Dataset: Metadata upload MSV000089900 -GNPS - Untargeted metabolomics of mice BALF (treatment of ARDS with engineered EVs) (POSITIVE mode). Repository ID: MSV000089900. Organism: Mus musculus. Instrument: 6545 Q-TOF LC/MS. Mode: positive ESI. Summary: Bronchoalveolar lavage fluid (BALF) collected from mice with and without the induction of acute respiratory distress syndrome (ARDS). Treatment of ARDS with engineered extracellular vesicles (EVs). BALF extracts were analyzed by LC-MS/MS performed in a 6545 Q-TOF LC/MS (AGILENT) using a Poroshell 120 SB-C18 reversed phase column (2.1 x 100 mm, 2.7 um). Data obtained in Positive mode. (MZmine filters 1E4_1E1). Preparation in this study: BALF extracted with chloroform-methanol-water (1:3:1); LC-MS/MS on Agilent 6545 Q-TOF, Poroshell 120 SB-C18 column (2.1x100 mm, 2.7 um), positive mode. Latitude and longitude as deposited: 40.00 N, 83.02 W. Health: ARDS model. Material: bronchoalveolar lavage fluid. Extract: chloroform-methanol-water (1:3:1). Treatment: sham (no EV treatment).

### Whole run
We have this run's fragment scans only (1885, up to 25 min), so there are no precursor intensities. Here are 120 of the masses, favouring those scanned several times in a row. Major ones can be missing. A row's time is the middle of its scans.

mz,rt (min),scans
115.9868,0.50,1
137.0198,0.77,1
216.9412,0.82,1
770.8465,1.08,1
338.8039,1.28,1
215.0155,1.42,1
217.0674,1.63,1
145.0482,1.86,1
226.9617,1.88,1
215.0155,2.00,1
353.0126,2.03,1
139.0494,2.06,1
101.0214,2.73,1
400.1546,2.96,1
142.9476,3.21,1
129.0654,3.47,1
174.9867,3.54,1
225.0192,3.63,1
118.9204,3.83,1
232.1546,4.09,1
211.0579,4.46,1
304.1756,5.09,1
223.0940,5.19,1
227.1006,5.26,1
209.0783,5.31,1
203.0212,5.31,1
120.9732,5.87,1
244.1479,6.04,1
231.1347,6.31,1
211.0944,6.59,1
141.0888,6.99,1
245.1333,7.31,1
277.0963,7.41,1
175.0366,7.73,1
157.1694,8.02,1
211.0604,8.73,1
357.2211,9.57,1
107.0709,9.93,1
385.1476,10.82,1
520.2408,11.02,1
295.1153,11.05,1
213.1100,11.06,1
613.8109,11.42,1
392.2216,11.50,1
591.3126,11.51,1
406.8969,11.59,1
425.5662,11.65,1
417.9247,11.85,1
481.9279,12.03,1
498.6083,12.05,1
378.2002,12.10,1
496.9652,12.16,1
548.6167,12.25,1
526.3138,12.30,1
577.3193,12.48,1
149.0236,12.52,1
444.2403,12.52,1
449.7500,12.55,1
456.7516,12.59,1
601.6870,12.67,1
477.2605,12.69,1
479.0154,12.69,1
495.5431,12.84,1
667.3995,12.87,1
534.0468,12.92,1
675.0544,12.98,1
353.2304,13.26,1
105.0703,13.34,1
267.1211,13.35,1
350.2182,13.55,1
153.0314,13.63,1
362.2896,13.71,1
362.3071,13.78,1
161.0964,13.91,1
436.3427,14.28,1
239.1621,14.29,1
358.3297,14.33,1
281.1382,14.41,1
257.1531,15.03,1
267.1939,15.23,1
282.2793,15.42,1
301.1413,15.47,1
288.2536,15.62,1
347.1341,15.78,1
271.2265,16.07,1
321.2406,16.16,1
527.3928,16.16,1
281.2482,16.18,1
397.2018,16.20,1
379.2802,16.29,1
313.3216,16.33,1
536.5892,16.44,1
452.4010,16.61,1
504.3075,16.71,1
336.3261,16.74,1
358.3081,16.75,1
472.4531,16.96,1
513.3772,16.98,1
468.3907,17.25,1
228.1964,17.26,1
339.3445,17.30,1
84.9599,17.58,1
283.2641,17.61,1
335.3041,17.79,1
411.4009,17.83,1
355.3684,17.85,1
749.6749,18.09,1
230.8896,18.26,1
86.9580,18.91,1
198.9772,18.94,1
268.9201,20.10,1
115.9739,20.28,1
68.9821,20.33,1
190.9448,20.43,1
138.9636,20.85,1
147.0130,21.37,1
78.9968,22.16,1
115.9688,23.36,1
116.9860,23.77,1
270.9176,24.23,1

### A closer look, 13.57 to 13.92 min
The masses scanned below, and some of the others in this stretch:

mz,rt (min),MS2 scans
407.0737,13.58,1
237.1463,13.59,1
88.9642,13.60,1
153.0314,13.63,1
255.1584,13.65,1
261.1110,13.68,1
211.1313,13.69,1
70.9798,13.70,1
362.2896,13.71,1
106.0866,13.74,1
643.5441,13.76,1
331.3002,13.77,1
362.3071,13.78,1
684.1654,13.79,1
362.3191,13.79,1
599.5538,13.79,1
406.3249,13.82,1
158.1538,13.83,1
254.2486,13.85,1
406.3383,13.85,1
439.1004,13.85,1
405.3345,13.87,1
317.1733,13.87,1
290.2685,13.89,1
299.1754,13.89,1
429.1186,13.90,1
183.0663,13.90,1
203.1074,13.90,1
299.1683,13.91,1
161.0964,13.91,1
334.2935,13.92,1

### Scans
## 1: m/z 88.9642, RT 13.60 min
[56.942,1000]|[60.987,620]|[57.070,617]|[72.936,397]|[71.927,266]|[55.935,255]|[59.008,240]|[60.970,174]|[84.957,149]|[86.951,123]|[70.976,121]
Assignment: Likely inorganic or metal-containing ion. Confidence 0.80.

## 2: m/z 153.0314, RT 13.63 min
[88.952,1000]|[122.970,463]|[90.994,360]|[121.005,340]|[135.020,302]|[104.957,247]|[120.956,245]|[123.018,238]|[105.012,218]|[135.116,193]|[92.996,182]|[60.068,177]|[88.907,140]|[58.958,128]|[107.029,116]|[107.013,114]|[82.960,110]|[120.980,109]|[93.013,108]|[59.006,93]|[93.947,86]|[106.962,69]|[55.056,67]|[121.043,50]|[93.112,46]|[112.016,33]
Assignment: Precursor loses H2O to 135.020, CH4O to 121.005. No confident formula. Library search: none.

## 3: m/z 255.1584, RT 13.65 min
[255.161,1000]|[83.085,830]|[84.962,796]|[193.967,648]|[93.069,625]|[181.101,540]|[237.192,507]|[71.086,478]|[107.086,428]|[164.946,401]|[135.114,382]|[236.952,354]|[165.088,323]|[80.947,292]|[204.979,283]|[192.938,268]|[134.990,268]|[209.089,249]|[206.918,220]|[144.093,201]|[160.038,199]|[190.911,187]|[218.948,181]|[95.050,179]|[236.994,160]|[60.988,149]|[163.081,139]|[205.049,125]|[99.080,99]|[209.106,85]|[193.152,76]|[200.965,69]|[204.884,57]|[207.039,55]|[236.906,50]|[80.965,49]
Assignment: No confident formula. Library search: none.

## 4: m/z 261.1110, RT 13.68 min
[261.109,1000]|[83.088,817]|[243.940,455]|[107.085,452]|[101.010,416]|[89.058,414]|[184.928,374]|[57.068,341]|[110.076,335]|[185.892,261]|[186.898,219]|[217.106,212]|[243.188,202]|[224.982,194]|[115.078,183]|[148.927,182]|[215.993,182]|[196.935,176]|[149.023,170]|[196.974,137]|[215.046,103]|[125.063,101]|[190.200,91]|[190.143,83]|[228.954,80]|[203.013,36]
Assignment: No confident formula. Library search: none.

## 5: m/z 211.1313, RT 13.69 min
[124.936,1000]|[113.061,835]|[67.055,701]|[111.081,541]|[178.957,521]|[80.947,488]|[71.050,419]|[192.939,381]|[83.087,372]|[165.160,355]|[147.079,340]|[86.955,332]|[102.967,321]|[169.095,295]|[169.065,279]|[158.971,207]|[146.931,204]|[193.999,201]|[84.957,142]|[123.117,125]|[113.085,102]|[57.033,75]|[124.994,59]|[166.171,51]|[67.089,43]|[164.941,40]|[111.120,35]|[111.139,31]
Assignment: No confident formula. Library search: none.

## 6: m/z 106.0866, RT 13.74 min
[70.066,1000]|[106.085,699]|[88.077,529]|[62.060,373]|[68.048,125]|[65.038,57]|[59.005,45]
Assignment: Peaks explained: 88.077 C4H10NO+, 70.066 C4H8N+, 62.060 C2H8NO+. Best structure, with high confidence: Diethanolamine, OCCNCCO (C4H11NO2, [M+H]+). Confidence 0.92. Class: Organonitrogen compounds.
Structure candidates for C4H11NO2 [M+H]+, most likely first: Diethanolamine, OCCNCCO 92% | something else 8%

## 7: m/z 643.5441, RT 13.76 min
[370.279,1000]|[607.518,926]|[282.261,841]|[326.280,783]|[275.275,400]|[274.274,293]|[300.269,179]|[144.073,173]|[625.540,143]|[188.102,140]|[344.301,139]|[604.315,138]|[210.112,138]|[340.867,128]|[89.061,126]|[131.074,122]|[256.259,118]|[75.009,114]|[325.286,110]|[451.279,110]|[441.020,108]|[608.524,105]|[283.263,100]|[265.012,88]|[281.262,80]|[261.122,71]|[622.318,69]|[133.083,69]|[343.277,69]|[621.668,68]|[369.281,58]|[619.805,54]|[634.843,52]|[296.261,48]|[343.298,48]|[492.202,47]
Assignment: Precursor loses 2 H2O to 607.518. No confident formula. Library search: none.

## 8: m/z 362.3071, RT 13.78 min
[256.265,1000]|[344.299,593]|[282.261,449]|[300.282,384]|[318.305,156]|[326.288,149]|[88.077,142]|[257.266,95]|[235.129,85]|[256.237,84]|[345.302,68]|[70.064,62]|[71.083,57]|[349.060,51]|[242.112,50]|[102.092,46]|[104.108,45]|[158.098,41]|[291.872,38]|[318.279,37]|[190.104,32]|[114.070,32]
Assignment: The ion is C23H40NO2+. Confidence 0.96.

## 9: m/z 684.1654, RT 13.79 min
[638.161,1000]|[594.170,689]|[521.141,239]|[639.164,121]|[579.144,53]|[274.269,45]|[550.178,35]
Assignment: Precursor loses CH2O2 to 638.161. Tentative formulas, best first: C22H38NO21S+ 0.15. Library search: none.

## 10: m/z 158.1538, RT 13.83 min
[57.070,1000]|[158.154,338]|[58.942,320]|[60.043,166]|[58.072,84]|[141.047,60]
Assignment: Ion C9H20NO+, likely [M+H]+ of C9H19NO; structure open. Confidence 0.87.

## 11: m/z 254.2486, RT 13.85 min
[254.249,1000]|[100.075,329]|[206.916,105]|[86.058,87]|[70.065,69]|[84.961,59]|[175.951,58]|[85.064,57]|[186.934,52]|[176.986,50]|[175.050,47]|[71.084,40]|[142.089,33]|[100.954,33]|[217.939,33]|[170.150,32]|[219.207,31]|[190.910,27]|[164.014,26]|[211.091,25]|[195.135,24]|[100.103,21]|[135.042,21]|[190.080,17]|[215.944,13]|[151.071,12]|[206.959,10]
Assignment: Best ion formula, uncertain: C16H32NO+. Confidence 0.61.

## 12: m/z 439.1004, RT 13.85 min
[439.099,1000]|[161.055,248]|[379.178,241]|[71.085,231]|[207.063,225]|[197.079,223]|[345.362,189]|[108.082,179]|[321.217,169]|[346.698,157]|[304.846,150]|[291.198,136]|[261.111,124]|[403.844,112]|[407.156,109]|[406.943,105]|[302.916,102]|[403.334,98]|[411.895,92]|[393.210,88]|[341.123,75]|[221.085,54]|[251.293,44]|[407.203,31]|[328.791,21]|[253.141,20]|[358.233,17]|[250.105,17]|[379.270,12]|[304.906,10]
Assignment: Best ion formula, uncertain: C21H20NaO9+. A better scan would help confirm this.

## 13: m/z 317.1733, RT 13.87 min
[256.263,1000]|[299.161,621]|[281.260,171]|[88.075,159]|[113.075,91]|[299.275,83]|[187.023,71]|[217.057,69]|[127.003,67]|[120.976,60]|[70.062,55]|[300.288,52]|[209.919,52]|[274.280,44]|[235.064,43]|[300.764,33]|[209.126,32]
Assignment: Precursor loses H2O to 299.161. Best ion formula, uncertain: C17H26NaO4+. Another ion of the same compound would help confirm this. Much of the strong signal is not assigned to this ion.

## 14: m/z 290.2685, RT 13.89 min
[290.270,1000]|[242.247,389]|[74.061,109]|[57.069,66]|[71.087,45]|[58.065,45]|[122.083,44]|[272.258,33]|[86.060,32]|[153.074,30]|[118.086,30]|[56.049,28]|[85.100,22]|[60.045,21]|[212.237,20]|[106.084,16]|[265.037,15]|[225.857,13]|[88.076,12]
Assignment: Ion C16H36NO3+, likely [M+H]+ of C16H35NO3; structure open. Confidence 0.87. Class: Organonitrogen compounds.
Structure candidates for C16H35NO3 [M+H]+, most likely first: N,N-bis(2-hydroxyethyl)dodecan-1-amine oxide, CCCCCCCCCCCC[N+]([O-])(CCO)CCO 49% | something else 51%

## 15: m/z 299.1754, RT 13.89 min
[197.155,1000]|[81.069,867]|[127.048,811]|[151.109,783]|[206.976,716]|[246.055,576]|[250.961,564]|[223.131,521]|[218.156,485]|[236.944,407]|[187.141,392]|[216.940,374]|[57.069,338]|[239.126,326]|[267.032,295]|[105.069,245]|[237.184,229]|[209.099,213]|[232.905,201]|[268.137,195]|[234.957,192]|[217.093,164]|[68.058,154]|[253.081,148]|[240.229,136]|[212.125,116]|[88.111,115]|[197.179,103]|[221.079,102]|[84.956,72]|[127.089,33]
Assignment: No confident formula. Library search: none.

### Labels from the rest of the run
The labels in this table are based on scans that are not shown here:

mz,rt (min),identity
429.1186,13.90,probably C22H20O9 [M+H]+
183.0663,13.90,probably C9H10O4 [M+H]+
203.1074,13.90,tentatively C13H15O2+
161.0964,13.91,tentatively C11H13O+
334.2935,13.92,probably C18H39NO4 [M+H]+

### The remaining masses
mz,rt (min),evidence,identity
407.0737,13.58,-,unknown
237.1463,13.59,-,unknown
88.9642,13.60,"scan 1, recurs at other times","probably an inorganic or metal-containing ion (perhaps background, or a peak's tail)"
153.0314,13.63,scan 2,unknown
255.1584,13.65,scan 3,unknown
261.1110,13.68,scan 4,unknown
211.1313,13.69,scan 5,unknown
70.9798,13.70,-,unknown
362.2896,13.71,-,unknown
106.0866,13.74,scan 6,"Diethanolamine, C4H11NO2 [M+H]+, usually a lab contaminant"
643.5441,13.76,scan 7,unknown
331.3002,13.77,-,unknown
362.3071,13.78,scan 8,C23H40NO2+
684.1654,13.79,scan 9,unknown
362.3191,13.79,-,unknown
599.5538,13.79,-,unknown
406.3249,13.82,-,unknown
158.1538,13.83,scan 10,probably C9H19NO [M+H]+
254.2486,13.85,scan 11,tentatively C16H32NO+
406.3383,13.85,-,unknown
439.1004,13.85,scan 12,tentatively C21H20NaO9+
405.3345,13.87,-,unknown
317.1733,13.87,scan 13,tentatively C17H26NaO4+ (the spectrum may be mixed)
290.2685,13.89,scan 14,probably C16H35NO3 [M+H]+
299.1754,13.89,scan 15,unknown
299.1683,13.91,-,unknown